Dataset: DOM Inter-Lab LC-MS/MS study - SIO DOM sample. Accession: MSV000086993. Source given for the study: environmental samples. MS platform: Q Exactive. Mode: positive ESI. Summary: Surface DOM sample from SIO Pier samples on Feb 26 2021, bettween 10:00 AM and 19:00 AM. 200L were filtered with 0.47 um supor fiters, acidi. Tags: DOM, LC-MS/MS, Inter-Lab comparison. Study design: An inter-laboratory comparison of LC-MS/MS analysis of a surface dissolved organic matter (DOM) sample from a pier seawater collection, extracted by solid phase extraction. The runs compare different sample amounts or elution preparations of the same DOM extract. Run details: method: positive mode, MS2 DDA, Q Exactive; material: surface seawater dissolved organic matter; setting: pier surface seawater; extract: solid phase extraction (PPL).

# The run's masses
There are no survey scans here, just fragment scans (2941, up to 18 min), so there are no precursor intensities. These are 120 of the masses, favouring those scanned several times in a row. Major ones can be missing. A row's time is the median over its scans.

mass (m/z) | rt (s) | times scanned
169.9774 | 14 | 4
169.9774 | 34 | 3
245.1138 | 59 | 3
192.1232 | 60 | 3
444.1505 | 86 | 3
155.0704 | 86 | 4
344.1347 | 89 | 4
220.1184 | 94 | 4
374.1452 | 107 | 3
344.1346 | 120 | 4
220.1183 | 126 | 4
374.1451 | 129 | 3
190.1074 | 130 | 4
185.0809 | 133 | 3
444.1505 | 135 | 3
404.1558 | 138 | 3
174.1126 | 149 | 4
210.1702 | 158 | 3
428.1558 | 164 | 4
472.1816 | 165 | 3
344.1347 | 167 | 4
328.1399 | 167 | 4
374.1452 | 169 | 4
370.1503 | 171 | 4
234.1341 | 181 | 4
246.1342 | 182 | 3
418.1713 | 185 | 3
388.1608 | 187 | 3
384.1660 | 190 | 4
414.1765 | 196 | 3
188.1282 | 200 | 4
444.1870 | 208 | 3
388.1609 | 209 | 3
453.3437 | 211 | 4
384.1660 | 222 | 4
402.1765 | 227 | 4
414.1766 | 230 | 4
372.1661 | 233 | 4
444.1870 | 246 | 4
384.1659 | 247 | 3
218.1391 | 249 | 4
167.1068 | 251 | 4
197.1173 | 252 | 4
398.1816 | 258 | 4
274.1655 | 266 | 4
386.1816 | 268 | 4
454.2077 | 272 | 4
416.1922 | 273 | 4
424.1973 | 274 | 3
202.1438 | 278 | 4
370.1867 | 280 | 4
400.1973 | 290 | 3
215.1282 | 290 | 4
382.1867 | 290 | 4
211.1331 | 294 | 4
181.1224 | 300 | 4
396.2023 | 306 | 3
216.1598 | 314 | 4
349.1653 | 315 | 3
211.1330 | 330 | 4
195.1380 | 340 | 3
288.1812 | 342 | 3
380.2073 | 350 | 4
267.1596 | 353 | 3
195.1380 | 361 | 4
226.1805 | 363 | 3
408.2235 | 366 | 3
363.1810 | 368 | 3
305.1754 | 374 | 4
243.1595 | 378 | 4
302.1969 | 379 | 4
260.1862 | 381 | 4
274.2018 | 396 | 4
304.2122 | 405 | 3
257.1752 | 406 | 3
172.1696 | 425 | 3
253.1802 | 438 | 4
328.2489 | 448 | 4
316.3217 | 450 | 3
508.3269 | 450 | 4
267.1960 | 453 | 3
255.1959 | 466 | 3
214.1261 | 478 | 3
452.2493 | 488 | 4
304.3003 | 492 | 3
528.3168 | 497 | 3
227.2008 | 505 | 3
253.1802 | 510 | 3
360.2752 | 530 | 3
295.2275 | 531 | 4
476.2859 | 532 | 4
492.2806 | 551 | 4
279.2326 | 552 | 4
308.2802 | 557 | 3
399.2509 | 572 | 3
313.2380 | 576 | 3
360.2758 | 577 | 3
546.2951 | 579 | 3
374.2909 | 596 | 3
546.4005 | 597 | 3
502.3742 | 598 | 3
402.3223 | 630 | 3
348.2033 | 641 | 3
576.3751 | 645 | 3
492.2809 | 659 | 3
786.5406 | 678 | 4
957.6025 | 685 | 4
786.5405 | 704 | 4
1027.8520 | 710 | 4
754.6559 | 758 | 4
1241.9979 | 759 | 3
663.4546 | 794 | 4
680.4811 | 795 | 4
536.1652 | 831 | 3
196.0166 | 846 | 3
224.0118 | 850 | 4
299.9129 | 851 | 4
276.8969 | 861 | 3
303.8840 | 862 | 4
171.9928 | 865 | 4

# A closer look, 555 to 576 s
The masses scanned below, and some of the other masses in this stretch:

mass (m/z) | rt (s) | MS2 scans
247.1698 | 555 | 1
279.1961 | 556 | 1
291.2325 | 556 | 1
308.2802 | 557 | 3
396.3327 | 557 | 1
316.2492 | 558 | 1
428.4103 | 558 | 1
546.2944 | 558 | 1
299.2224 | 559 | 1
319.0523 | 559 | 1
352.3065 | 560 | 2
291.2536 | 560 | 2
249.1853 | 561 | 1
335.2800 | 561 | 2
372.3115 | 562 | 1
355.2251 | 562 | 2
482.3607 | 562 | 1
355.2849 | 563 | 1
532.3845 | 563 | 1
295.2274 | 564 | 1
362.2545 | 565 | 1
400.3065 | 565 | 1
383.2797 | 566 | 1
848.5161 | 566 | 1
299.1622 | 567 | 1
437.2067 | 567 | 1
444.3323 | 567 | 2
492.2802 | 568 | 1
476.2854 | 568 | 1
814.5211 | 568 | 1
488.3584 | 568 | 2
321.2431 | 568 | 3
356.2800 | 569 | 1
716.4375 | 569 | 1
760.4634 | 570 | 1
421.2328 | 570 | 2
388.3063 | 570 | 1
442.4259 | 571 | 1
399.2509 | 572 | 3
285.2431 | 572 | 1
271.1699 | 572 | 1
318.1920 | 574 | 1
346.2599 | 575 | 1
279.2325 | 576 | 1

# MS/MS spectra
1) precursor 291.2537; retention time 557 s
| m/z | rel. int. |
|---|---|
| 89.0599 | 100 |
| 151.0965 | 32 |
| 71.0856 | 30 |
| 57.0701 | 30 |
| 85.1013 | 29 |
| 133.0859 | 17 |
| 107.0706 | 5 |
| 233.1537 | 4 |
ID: Tentatively 2-[2-(2-decoxyethoxy)ethoxy]ethanol, CCCCCCCCCCOCCOCCOCCO or a related isomer (C16H34O4, [M+H]+). Confidence 0.53.
Peak formulas, by exact mass:
- 57.0701 = C4H9+
- 71.0856 = C5H11+
- 85.1013 = C6H13+
- 107.0706 = C4H11O3+ loss of C12H24O
- 151.0965 = C6H15O4+ loss of C10H20

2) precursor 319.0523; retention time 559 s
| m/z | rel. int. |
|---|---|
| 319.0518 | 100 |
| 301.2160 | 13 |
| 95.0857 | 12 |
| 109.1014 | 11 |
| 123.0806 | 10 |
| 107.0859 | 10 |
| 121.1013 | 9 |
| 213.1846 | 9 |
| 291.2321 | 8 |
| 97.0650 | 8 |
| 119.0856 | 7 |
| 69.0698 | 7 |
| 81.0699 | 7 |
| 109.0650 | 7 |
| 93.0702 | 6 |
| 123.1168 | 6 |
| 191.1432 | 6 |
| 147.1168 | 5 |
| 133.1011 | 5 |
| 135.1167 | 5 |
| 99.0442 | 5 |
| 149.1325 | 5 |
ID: Small ions: 109.1014 C8H13+, 109.0650 C7H9O+, 107.0859 C8H11+, 99.0442 C5H7O2+, 97.0650 C6H9O+, 95.0857 C7H11+, 93.0702 C7H9+, 81.0699 C6H9+, 69.0698 C5H9+.

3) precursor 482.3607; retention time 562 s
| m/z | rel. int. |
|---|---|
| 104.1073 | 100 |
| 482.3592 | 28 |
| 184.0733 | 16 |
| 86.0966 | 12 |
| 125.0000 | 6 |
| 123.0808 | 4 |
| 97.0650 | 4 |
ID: C24H52NO6P, [M+H]+: LPC O-16:0 or an isomer (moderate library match). The spectrum gives chain length, not branching or attachment site.
Peak formulas, by exact mass:
- 86.0966 = C5H12N+
- 104.1073 = C5H14NO+
- 125.0000 = C2H6O4P+
- 184.0733 = C5H15NO4P+
- 482.3592 = C24H53NO6P+ (precursor)

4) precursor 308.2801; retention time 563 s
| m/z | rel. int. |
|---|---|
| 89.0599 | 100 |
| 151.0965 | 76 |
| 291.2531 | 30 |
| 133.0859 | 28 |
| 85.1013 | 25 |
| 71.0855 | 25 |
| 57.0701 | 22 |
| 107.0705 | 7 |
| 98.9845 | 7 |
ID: Comes out with scan 1, and the two masses fit one molecule, C16H34O4, as [M+H]+ there and [M+NH4]+ here. Tentatively 2-[2-(2-decoxyethoxy)ethoxy]ethanol, CCCCCCCCCCOCCOCCOCCO or a related isomer (C16H34O4, [M+NH4]+). Confidence 0.55.
Peak formulas, by exact mass:
- 57.0701 = C4H9+
- 71.0855 = C5H11+
- 85.1013 = C6H13+
- 107.0705 = C4H11O3+
- 151.0965 = C6H15O4+ loss of C10H23N
- 291.2531 = C16H35O4+ loss of NH3

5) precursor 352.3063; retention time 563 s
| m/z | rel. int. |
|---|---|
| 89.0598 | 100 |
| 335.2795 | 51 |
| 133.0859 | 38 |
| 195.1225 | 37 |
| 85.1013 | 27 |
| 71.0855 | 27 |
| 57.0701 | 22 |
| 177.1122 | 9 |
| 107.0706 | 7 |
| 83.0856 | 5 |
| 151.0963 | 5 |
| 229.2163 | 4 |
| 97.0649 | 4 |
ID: Ion C18H42NO5+, likely [M+NH4]+ of C18H38O5; structure open. Confidence 0.96.
Peak formulas, by exact mass:
- 57.0701 = C4H9+
- 71.0855 = C5H11+
- 83.0856 = C6H11+
- 85.1013 = C6H13+
- 97.0649 = C6H9O+
- 107.0706 = C4H11O3+
- 151.0963 = C6H15O4+
- 195.1225 = C8H19O5+ loss of C10H23N
- 335.2795 = C18H39O5+ loss of NH3
Ranked candidates for C18H38O5 [M+NH4]+:
- 2-[2-[2-(2-decoxyethoxy)ethoxy]ethoxy]ethanol, CCCCCCCCCCOCCOCCOCCOCCO (37%)
- 2-[2-[2-[2-(8-methylnonoxy)ethoxy]ethoxy]ethoxy]ethanol, CC(C)CCCCCCCOCCOCCOCCOCCO (5%)
- other (58%)

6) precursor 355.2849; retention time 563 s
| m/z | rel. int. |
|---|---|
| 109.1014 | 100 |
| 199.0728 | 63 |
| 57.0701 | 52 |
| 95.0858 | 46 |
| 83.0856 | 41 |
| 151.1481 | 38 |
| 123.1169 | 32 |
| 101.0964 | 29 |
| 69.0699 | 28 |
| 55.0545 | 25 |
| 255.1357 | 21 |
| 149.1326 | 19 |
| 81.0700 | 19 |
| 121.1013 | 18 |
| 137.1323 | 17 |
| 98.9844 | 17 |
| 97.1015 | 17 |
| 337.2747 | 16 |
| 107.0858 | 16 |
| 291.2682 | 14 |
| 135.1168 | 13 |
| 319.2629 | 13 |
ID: Composition C21H39O4+; not identified further. Confidence 1.00.
Peak formulas, by exact mass:
- 55.0545 = C4H7+
- 57.0701 = C4H9+
- 69.0699 = C5H9+
- 81.0700 = C6H9+
- 83.0856 = C6H11+
- 95.0858 = C7H11+
- 97.1015 = C7H13+
- 101.0964 = C6H13O+
- 107.0858 = C8H11+
- 109.1014 = C8H13+
- 123.1169 = C9H15+
- 135.1168 = C10H15+
- 137.1323 = C10H17+
- 149.1326 = C11H17+
- 151.1481 = C11H19+
- 291.2682 = C20H35O+ loss of CH2O2 + H2O
- 319.2629 = C21H35O2+ loss of 2 H2O
- 337.2747 = C21H37O3+ loss of H2O

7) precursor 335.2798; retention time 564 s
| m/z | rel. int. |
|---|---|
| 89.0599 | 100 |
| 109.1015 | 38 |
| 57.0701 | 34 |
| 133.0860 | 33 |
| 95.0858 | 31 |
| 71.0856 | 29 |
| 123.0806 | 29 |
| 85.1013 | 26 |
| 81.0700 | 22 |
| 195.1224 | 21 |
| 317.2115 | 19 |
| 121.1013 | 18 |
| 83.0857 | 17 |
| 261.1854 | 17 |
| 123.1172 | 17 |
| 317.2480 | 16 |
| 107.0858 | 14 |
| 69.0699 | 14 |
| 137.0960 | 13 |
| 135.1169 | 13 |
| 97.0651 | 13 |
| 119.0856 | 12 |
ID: Appears at about the same time as scan 5, and the two masses fit one molecule, C18H38O5, as [M+NH4]+ there and [M+H]+ here. So this ion is probably C18H39O5+.
Peak formulas, by exact mass:
- 57.0701 = C4H9+
- 69.0699 = C5H9+
- 71.0856 = C5H11+
- 81.0700 = C6H9+
- 83.0857 = C6H11+
- 85.1013 = C6H13+
- 95.0858 = C7H11+
- 97.0651 = C6H9O+
- 107.0858 = C8H11+
- 109.1015 = C8H13+
- 119.0856 = C9H11+
- 123.1172 = C9H15+
- 135.1169 = C10H15+
- 137.0960 = C9H13O+
- 195.1224 = C8H19O5+ loss of C10H20
Ranked candidates for C18H38O5 [M+H]+:
- 2-[2-[2-(2-decoxyethoxy)ethoxy]ethoxy]ethanol, CCCCCCCCCCOCCOCCOCCOCCO (41%)
- other (59%)

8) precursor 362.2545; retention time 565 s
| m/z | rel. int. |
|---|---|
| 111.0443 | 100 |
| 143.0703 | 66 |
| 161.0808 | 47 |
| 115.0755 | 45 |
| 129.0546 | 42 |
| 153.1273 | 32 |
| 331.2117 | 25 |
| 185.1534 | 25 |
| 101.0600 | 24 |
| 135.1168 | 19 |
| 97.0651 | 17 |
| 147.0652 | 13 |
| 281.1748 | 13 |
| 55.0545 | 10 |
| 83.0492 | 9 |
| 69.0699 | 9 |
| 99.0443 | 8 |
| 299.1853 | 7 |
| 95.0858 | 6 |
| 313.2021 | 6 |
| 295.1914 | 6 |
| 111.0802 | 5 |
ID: Ion C18H36NO6+, likely [M+NH4]+ of C18H32O6; structure open. Confidence 0.99.
Peak formulas, by exact mass:
- 55.0545 = C4H7+
- 69.0699 = C5H9+
- 83.0492 = C5H7O+
- 95.0858 = C7H11+
- 97.0651 = C6H9O+
- 99.0443 = C5H7O2+
- 101.0600 = C5H9O2+
- 111.0443 = C6H7O2+
- 111.0802 = C7H11O+
- 115.0755 = C6H11O2+
- 129.0546 = C6H9O3+
- 135.1168 = C10H15+
- 143.0703 = C7H11O3+
- 147.0652 = C6H11O4+
- 153.1273 = C10H17O+
- 161.0808 = C7H13O4+
- 185.1534 = C11H21O2+ loss of C7H15NO4
- 281.1748 = C16H25O4+
- 295.1914 = C17H27O4+
- 299.1853 = C16H27O5+
- 313.2021 = C17H29O5+
- 331.2117 = C17H31O6+ loss of CH5N

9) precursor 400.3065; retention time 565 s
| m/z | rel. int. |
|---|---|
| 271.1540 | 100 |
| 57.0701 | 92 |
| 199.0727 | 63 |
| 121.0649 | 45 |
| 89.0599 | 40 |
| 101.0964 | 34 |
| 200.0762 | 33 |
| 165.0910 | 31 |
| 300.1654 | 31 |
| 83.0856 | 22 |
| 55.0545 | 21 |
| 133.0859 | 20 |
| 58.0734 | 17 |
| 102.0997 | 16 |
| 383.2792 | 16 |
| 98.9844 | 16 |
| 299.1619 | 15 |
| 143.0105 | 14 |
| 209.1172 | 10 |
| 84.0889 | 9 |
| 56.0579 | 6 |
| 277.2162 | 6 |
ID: Tentatively Triton X-45(n=4), CC(C)(C)CC(C)(C)c1ccc(OCCOCCOCCOCCO)cc1 or a related isomer (C22H38O5, [M+NH4]+). Confidence 0.51.
Peak formulas, by exact mass:
- 55.0545 = C4H7+
- 57.0701 = C4H9+
- 83.0856 = C6H11+
- 101.0964 = C6H13O+
- 121.0649 = C8H9O+
- 165.0910 = C10H13O2+
- 209.1172 = C12H17O3+
- 271.1540 = C14H23O5+ loss of C8H19N
- 383.2792 = C22H39O5+ loss of NH3
Ranked candidates for C22H38O5 [M+NH4]+:
- Triton X-45(n=4), CC(C)(C)CC(C)(C)c1ccc(OCCOCCOCCOCCO)cc1 (34%)
- other (66%)

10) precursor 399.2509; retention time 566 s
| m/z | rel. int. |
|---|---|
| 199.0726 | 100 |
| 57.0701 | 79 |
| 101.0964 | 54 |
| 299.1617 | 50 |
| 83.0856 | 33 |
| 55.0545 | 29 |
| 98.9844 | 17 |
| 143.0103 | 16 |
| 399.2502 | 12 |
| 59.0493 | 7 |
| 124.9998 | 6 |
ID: [M+H]+ of C18H39O7P: Tri(butoxyethyl)phosphate, CCCCOCCOP(=O)(OCCOCCCC)OCCOCCCC. Confidence 0.97.
Peak formulas, by exact mass:
- 55.0545 = C4H7+
- 57.0701 = C4H9+ from *CCCC
- 59.0493 = C3H7O+
- 83.0856 = C6H11+
- 98.9844 = H4O4P+
- 101.0964 = C6H13O+ from *CCOCCCC
- 124.9998 = C2H6O4P+
- 143.0103 = C2H8O5P+
- 199.0726 = C6H16O5P+
- 299.1617 = C12H28O6P+ from *OP(=O)(OCCOCCCC)OCCOCCCC
- 399.2502 = C18H40O7P+ (precursor)
Ranked candidates for C18H39O7P [M+H]+:
- Tri(butoxyethyl)phosphate, CCCCOCCOP(=O)(OCCOCCCC)OCCOCCCC (97%)
- other (3%)

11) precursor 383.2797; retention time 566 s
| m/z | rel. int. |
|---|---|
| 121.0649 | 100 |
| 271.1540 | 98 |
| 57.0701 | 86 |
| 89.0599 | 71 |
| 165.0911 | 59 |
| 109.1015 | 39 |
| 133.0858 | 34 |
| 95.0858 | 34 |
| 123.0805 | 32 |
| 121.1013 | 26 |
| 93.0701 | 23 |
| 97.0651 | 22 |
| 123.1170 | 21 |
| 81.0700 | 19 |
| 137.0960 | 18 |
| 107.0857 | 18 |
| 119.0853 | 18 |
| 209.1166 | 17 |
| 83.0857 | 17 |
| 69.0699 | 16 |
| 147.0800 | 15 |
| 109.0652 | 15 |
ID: Elutes with scan 9, and the two masses fit one molecule, C22H38O5, as [M+NH4]+ there and [M+H]+ here. The ion is then C22H39O5+.
Peak formulas, by exact mass:
- 57.0701 = C4H9+
- 69.0699 = C5H9+
- 81.0700 = C6H9+
- 83.0857 = C6H11+
- 93.0701 = C7H9+
- 95.0858 = C7H11+
- 97.0651 = C6H9O+
- 107.0857 = C8H11+
- 109.0652 = C7H9O+
- 109.1015 = C8H13+
- 119.0853 = C9H11+
- 121.0649 = C8H9O+
- 123.1170 = C9H15+
- 137.0960 = C9H13O+
- 147.0800 = C10H11O+
- 165.0911 = C10H13O2+
- 209.1166 = C12H17O3+ loss of C10H22O2
- 271.1540 = C14H23O5+ loss of C8H16

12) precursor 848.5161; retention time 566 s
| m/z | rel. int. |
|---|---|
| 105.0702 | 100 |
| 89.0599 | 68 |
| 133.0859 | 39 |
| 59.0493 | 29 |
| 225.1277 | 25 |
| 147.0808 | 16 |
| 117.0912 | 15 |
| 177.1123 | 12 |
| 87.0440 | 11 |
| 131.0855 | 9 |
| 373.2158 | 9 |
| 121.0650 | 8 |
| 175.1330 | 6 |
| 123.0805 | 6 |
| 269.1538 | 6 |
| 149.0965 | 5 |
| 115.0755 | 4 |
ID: Ion formula probably C46H74NO13+. This scan alone may not settle the call. Confidence 0.82.
Peak formulas, by exact mass:
- 59.0493 = C3H7O+
- 87.0440 = C4H7O2+
- 105.0702 = C8H9+
- 115.0755 = C6H11O2+
- 117.0912 = C6H13O2+
- 121.0650 = C8H9O+
- 131.0855 = C10H11+
- 147.0808 = C10H11O+
- 149.0965 = C10H13O+
- 175.1330 = C9H19O3+
- 225.1277 = C16H17O+
- 269.1538 = C18H21O2+
- 373.2158 = C26H29O2+

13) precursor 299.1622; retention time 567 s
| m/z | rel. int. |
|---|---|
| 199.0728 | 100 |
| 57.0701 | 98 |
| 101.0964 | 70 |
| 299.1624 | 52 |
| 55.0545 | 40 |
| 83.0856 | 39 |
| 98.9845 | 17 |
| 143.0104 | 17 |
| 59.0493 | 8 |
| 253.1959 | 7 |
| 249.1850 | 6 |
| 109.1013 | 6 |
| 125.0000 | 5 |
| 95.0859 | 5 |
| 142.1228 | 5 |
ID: C12H27O6P, seen as [M+H]+. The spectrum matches Bis(2-butoxyethyl) hydrogen phosphate, CCCCOCCOP(=O)(O)OCCOCCCC (MSI level 2).
Peak formulas, by exact mass:
- 55.0545 = C4H7+
- 57.0701 = C4H9+ from *CCCC
- 59.0493 = C3H7O+
- 83.0856 = C6H11+
- 98.9845 = H4O4P+
- 101.0964 = C6H13O+ from *CCOCCCC
- 143.0104 = C2H8O5P+ loss of C10H20O
- 199.0728 = C6H16O5P+ from *OP(=O)(O)OCCOCCCC
- 299.1624 = C12H28O6P+ (precursor)

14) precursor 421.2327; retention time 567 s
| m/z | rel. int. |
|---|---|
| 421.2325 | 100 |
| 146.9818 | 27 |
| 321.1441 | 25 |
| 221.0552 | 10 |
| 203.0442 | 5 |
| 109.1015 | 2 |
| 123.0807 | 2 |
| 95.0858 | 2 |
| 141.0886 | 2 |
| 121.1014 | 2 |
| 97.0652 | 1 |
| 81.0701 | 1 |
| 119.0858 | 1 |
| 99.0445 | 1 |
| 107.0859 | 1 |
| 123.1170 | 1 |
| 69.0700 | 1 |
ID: Appears at about the same time as scan 10, and the two masses fit one molecule, C18H39O7P, as [M+H]+ there and [M+Na]+ here. That would make the ion C18H39NaO7P+.
Peak formulas, by exact mass:
- 69.0700 = C5H9+
- 81.0701 = C6H9+
- 95.0858 = C7H11+
- 97.0652 = C6H9O+
- 99.0445 = C5H7O2+
- 107.0859 = C8H11+
- 109.1015 = C8H13+
- 119.0858 = C9H11+
- 123.1170 = C9H15+
- 141.0886 = C6H14NaO2+
- 146.9818 = C2H5NaO4P+
- 203.0442 = C6H13NaO4P+
- 221.0552 = C6H15NaO5P+
- 321.1441 = C12H27NaO6P+ loss of C6H12O
- 421.2325 = C18H39NaO7P+ (precursor)
Ranked candidates for C18H39O7P [M+Na]+:
- Tri(butoxyethyl)phosphate, CCCCOCCOP(=O)(OCCOCCCC)OCCOCCCC (16%)
- other (84%)

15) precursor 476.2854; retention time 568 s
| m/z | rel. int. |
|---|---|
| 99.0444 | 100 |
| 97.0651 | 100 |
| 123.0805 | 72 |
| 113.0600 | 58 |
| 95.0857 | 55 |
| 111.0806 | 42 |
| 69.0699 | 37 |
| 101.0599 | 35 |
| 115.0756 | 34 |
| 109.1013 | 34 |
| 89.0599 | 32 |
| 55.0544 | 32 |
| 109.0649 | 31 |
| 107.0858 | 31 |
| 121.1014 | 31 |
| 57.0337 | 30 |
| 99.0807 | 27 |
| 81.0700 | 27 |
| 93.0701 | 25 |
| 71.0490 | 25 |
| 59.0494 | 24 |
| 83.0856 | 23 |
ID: Ion formula probably C23H42NO9+. Confidence 0.55.
Peak formulas, by exact mass:
- 55.0544 = C4H7+
- 57.0337 = C3H5O+
- 59.0494 = C3H7O+
- 69.0699 = C5H9+
- 71.0490 = C4H7O+
- 81.0700 = C6H9+
- 83.0856 = C6H11+
- 89.0599 = C4H9O2+
- 93.0701 = C7H9+
- 95.0857 = C7H11+
- 97.0651 = C6H9O+
- 99.0444 = C5H7O2+
- 99.0807 = C6H11O+
- 101.0599 = C5H9O2+
- 107.0858 = C8H11+
- 109.0649 = C7H9O+
- 109.1013 = C8H13+
- 111.0806 = C7H11O+
- 113.0600 = C6H9O2+
- 115.0756 = C6H11O2+

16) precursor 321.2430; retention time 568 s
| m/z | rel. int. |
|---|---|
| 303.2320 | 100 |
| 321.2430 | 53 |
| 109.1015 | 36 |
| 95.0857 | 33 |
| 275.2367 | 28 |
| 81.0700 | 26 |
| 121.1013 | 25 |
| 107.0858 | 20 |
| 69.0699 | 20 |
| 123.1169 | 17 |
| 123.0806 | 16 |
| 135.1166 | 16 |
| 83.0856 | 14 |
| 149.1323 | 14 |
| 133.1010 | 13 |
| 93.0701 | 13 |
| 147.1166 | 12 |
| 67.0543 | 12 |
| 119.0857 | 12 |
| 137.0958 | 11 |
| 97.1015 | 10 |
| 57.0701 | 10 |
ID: Composition C20H33O3+; not identified further. Confidence 1.00.
Peak formulas, by exact mass:
- 57.0701 = C4H9+
- 67.0543 = C5H7+
- 69.0699 = C5H9+
- 81.0700 = C6H9+
- 83.0856 = C6H11+
- 93.0701 = C7H9+
- 95.0857 = C7H11+
- 97.1015 = C7H13+
- 107.0858 = C8H11+
- 109.1015 = C8H13+
- 119.0857 = C9H11+
- 123.1169 = C9H15+ loss of C11H18O3
- 133.1010 = C10H13+ loss of C10H20O3
- 135.1166 = C10H15+ loss of C10H18O3
- 137.0958 = C9H13O+ loss of C11H20O2
- 147.1166 = C11H15+ loss of C9H18O3
- 149.1323 = C11H17+ loss of C9H16O3
- 275.2367 = C19H31O+ loss of CH2O2
- 303.2320 = C20H31O2+ loss of H2O
- 321.2430 = C20H33O3+ (precursor)

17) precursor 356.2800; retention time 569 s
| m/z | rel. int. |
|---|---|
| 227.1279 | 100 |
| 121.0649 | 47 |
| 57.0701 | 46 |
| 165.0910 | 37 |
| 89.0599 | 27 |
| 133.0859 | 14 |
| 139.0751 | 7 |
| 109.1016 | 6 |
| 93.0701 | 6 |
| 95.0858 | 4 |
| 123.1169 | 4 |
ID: [M+NH4]+ of C20H34O4, probably CC(C)(C)CC(C)(C)c1ccc(OCCOCCOCCO)cc1. Confidence 0.72.
Peak formulas, by exact mass:
- 57.0701 = C4H9+ from *C(C)(C)C
- 93.0701 = C7H9+
- 95.0858 = C7H11+
- 109.1016 = C8H13+
- 121.0649 = C8H9O+
- 123.1169 = C9H15+
- 139.0751 = C8H11O2+
- 165.0910 = C10H13O2+
- 227.1279 = C12H19O4+ from *c1ccc(OCCOCCOCCO)cc1
Ranked candidates for C20H34O4 [M+NH4]+:
- CC(C)(C)CC(C)(C)c1ccc(OCCOCCOCCO)cc1 (72%)
- other (28%)

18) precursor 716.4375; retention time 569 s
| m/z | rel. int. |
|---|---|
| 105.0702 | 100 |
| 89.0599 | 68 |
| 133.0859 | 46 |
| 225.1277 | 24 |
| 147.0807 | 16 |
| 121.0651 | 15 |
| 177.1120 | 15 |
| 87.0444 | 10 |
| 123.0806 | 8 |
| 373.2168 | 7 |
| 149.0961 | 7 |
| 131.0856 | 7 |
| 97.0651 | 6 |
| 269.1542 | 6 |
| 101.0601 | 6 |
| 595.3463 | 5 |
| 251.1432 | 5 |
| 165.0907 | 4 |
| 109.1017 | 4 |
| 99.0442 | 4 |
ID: Ion formula probably C40H62NO10+. Confidence 0.57.
Peak formulas, by exact mass:
- 87.0444 = C4H7O2+
- 97.0651 = C6H9O+
- 99.0442 = C5H7O2+
- 101.0601 = C5H9O2+
- 105.0702 = C8H9+
- 109.1017 = C8H13+
- 121.0651 = C8H9O+
- 131.0856 = C10H11+
- 147.0807 = C10H11O+
- 149.0961 = C10H13O+
- 165.0907 = C10H13O2+
- 225.1277 = C16H17O+
- 251.1432 = C18H19O+
- 269.1542 = C18H21O2+
- 373.2168 = C26H29O2+
- 595.3463 = C32H51O10+ loss of C8H11N

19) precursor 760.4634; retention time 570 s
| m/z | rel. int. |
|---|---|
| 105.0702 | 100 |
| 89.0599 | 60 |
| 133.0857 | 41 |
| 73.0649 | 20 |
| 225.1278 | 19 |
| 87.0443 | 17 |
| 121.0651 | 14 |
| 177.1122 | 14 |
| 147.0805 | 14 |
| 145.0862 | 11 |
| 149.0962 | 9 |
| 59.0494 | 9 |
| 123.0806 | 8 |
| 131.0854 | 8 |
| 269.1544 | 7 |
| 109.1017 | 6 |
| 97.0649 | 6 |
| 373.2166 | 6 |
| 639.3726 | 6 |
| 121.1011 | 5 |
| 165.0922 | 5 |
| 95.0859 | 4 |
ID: Small ions: 149.0962 C10H13O+, 145.0862 C7H13O3+, 133.0857 C6H13O3+, 131.0854 C10H11+, 121.0651 C8H9O+, 109.1017 C8H13+, 105.0702 C8H9+, 97.0649 C6H9O+, 89.0599 C4H9O2+, 87.0443 C4H7O2+, 73.0649 C4H9O+, 59.0494 C3H7O+. Possible markers: 133.0857 (polyethylene glycol unit), 89.0599 (polyethylene glycol unit).

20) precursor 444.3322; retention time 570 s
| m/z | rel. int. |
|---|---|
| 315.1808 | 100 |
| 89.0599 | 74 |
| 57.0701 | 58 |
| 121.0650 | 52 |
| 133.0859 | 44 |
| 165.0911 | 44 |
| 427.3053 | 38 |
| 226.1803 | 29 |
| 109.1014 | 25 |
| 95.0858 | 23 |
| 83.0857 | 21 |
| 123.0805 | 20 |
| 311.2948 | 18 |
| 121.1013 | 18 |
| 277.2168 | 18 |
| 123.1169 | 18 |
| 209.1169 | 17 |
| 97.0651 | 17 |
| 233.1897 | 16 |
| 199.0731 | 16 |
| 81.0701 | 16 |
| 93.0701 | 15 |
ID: Composition C24H46NO6+; not identified further. Confidence 1.00.
Peak formulas, by exact mass:
- 57.0701 = C4H9+
- 81.0701 = C6H9+
- 83.0857 = C6H11+
- 93.0701 = C7H9+
- 95.0858 = C7H11+
- 97.0651 = C6H9O+
- 109.1014 = C8H13+
- 121.0650 = C8H9O+
- 123.1169 = C9H15+
- 165.0911 = C10H13O2+
- 209.1169 = C12H17O3+
- 226.1803 = C13H24NO2+
- 233.1897 = C16H25O+
- 311.2948 = C20H39O2+ loss of C4H7NO4
- 315.1808 = C16H27O6+ loss of C8H19N
- 427.3053 = C24H43O6+ loss of NH3

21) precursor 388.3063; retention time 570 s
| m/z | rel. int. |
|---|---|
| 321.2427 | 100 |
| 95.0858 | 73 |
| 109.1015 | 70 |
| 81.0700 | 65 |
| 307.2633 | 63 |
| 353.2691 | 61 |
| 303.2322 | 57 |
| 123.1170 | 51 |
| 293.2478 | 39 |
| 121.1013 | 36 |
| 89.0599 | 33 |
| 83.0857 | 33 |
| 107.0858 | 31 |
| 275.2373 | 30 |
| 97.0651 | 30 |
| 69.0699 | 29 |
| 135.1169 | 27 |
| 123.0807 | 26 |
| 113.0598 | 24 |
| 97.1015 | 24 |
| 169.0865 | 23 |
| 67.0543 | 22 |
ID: Composition C21H42NO5+; not identified further. Confidence 1.00.
Peak formulas, by exact mass:
- 67.0543 = C5H7+
- 69.0699 = C5H9+
- 81.0700 = C6H9+
- 83.0857 = C6H11+
- 95.0858 = C7H11+
- 97.0651 = C6H9O+
- 97.1015 = C7H13+
- 107.0858 = C8H11+
- 109.1015 = C8H13+
- 113.0598 = C6H9O2+
- 123.1170 = C9H15+
- 135.1169 = C10H15+
- 169.0865 = C9H13O3+
- 275.2373 = C19H31O+
- 293.2478 = C19H33O2+
- 303.2322 = C20H31O2+
- 307.2633 = C20H35O2+
- 321.2427 = C20H33O3+
- 353.2691 = C21H37O4+ loss of H2O + NH3

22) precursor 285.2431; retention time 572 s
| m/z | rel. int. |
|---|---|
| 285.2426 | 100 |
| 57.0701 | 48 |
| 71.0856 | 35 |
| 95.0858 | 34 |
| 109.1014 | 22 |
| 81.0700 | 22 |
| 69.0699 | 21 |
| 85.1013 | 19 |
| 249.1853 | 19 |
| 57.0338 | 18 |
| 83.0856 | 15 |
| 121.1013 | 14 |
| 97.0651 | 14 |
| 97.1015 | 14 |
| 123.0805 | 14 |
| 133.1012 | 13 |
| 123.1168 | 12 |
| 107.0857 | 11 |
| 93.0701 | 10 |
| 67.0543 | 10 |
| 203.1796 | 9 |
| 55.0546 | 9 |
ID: Composition C17H33O3+; not identified further. Confidence 1.00.
Peak formulas, by exact mass:
- 55.0546 = C4H7+
- 57.0338 = C3H5O+
- 57.0701 = C4H9+
- 67.0543 = C5H7+
- 69.0699 = C5H9+
- 71.0856 = C5H11+
- 81.0700 = C6H9+
- 83.0856 = C6H11+
- 85.1013 = C6H13+
- 93.0701 = C7H9+
- 95.0858 = C7H11+ loss of C10H22O3
- 97.0651 = C6H9O+ loss of C11H24O2
- 97.1015 = C7H13+ loss of C10H20O3
- 107.0857 = C8H11+
- 109.1014 = C8H13+ loss of C9H20O3
- 123.1168 = C9H15+ loss of C8H18O3
- 133.1012 = C10H13+
- 203.1796 = C15H23+
- 285.2426 = C17H33O3+ (precursor)

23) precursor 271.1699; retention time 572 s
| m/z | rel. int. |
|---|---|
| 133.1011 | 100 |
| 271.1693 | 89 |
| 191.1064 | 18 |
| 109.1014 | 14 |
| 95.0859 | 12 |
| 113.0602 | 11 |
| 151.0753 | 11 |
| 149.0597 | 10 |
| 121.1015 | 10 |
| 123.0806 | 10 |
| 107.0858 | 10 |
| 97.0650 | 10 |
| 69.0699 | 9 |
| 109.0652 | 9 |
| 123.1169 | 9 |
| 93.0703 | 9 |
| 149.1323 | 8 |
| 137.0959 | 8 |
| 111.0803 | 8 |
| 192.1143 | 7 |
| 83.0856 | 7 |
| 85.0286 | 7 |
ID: Composition C18H23O2+; not identified further. Confidence 1.00.
Peak formulas, by exact mass:
- 69.0699 = C5H9+
- 83.0856 = C6H11+ loss of C12H12O2
- 85.0286 = C4H5O2+ loss of C14H18
- 93.0703 = C7H9+ loss of C11H14O2
- 95.0859 = C7H11+ loss of C11H12O2
- 97.0650 = C6H9O+ loss of C12H14O
- 107.0858 = C8H11+ loss of C10H12O2
- 109.0652 = C7H9O+ loss of C11H14O
- 109.1014 = C8H13+ loss of C10H10O2
- 111.0803 = C7H11O+ loss of C11H12O
- 113.0602 = C6H9O2+ loss of C12H14
- 123.1169 = C9H15+ loss of C9H8O2
- 133.1011 = C10H13+ loss of C8H10O2
- 137.0959 = C9H13O+ loss of C9H10O
- 149.0597 = C9H9O2+ loss of C9H14
- 149.1323 = C11H17+ loss of C7H6O2
- 151.0753 = C9H11O2+ loss of C9H12
- 191.1064 = C12H15O2+ loss of C6H8
- 271.1693 = C18H23O2+ (precursor)

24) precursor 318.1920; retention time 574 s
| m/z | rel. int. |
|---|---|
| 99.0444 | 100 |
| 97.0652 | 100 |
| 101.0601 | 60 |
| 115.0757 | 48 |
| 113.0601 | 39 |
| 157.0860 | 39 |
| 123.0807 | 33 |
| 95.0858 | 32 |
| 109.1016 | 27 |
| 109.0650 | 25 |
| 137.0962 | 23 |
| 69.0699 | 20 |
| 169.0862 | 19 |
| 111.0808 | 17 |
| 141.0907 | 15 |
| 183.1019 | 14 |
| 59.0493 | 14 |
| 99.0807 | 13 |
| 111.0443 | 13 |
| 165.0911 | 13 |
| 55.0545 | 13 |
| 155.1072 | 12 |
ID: Ion C15H28NO6+, likely [M+NH4]+ of C15H24O6; structure open. Confidence 0.86.
Peak formulas, by exact mass:
- 55.0545 = C4H7+
- 59.0493 = C3H7O+
- 69.0699 = C5H9+
- 95.0858 = C7H11+
- 97.0652 = C6H9O+
- 99.0444 = C5H7O2+
- 99.0807 = C6H11O+
- 101.0601 = C5H9O2+
- 109.0650 = C7H9O+
- 109.1016 = C8H13+
- 111.0443 = C6H7O2+
- 111.0808 = C7H11O+
- 113.0601 = C6H9O2+
- 115.0757 = C6H11O2+
- 137.0962 = C9H13O+ loss of C6H15NO5
- 141.0907 = C8H13O2+ loss of C7H15NO4
- 155.1072 = C9H15O2+ loss of C6H13NO4
- 157.0860 = C8H13O3+ loss of C7H15NO3
- 165.0911 = C10H13O2+
- 169.0862 = C9H13O3+ loss of C6H15NO3
- 183.1019 = C10H15O3+ loss of C5H13NO3
Ranked candidates for C15H24O6 [M+NH4]+:
- CC=COC1C(C2COC(C)(C)O2)OC2OC(C)(C)OC21 (10%)
- other (90%)

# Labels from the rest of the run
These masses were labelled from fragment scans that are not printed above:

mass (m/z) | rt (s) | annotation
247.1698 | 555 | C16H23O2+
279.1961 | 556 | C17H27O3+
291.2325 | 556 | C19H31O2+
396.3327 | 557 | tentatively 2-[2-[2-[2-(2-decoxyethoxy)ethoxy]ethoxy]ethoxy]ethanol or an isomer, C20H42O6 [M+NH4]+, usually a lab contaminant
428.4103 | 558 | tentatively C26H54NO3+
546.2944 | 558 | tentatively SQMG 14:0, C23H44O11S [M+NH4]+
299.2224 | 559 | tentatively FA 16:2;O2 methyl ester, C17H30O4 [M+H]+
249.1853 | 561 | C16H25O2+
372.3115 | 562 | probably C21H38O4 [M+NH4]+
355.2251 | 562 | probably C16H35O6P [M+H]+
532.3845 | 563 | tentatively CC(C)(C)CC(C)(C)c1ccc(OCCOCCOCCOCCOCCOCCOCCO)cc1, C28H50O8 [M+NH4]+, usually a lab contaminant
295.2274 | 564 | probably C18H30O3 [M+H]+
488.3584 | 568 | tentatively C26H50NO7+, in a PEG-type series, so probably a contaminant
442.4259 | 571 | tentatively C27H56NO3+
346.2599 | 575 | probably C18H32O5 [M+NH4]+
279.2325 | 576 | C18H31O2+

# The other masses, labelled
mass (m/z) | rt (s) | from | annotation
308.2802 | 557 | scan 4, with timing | probably [M+NH4]+ of the molecule that gives 291.2536 (tentatively 2-[2-(2-decoxyethoxy)ethoxy]ethanol or an isomer), usually a lab contaminant
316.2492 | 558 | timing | probably [M+NH4]+ of the molecule that gives 299.2224 (tentatively FA 16:2;O2 methyl ester)
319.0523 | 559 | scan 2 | unlabelled
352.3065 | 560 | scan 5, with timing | probably [M+NH4]+ of the molecule that gives 335.2800 (C18H38O5)
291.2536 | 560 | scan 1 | tentatively 2-[2-(2-decoxyethoxy)ethoxy]ethanol or an isomer, C16H34O4 [M+H]+, usually a lab contaminant
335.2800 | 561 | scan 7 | probably C18H38O5 [M+H]+
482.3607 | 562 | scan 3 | tentatively LPC O-16:0 or an isomer, C24H52NO6P [M+H]+
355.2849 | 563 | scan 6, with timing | probably [M+H]+ of the molecule that gives 372.3115 (C21H38O4)
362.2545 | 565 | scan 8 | probably C18H32O6 [M+NH4]+
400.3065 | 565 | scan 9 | tentatively Triton X-45(n=4) or an isomer, C22H38O5 [M+NH4]+, usually a lab contaminant
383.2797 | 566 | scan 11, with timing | probably [M+H]+ of the molecule that gives 400.3065 (tentatively Triton X-45(n=4) or an isomer), usually a lab contaminant
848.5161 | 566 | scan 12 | tentatively C46H74NO13+
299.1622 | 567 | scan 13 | putatively Bis(2-butoxyethyl) hydrogen phosphate, C12H27O6P [M+H]+, usually a lab contaminant
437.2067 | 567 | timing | probably [M+K]+ of the molecule that gives 399.2509 (Tri(butoxyethyl)phosphate), usually a lab contaminant
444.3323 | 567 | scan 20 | C24H46NO6+, in a PEG-type series, so probably a contaminant
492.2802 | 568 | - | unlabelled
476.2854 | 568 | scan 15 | tentatively C23H42NO9+
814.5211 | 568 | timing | probably [2M+NH4]+ of the molecule that gives 399.2509 (Tri(butoxyethyl)phosphate), usually a lab contaminant
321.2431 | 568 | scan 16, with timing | probably [M+H-H2O]+ of the molecule that gives 356.2800 (likely CC(C)(C)CC(C)(C)c1ccc(OCCOCCOCCO)cc1), usually a lab contaminant
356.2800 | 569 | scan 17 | likely CC(C)(C)CC(C)(C)c1ccc(OCCOCCOCCO)cc1, C20H34O4 [M+NH4]+, usually a lab contaminant
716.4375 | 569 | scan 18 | tentatively C40H62NO10+
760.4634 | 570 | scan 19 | unlabelled
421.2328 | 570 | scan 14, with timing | probably [M+Na]+ of the molecule that gives 399.2509 (Tri(butoxyethyl)phosphate), usually a lab contaminant
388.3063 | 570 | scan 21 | C21H42NO5+
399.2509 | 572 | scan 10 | Tri(butoxyethyl)phosphate, C18H39O7P [M+H]+, usually a lab contaminant
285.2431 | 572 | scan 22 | C17H33O3+
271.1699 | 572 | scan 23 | C18H23O2+
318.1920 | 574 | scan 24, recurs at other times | probably C15H24O6 [M+NH4]+ (perhaps background, or a peak's tail)

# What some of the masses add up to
- At 559 s, 2 masses probably come from one molecule, tentatively FA 16:2;O2 methyl ester (C17H30O4): 299.2224 [M+H]+ and 316.2492 [M+NH4]+.
- At 560 s, 2 masses probably come from one molecule, tentatively 2-[2-(2-decoxyethoxy)ethoxy]ethanol or an isomer (C16H34O4), usually a lab contaminant: 291.2536 [M+H]+ and 308.2802 [M+NH4]+.
- At 561 s, 2 masses probably come from one molecule, C18H38O5: 335.2800 [M+H]+ and 352.3065 [M+NH4]+.
- At 562 s, 2 masses probably come from one molecule, C21H38O4: 372.3115 [M+NH4]+ and 355.2849 [M+H]+.
- At 565 s, 2 masses probably come from one molecule, tentatively Triton X-45(n=4) or an isomer (C22H38O5), usually a lab contaminant: 400.3065 [M+NH4]+ and 383.2797 [M+H]+.
- At 569 s, 2 masses probably come from one molecule, likely CC(C)(C)CC(C)(C)c1ccc(OCCOCCOCCO)cc1 (C20H34O4), usually a lab contaminant: 356.2800 [M+NH4]+ and 321.2431 [M+H-H2O]+.
- At 572 s, 4 masses probably come from one molecule, Tri(butoxyethyl)phosphate (C18H39O7P), usually a lab contaminant: 399.2509 [M+H]+, 421.2328 [M+Na]+, 437.2067 [M+K]+ and 814.5211 [2M+NH4]+.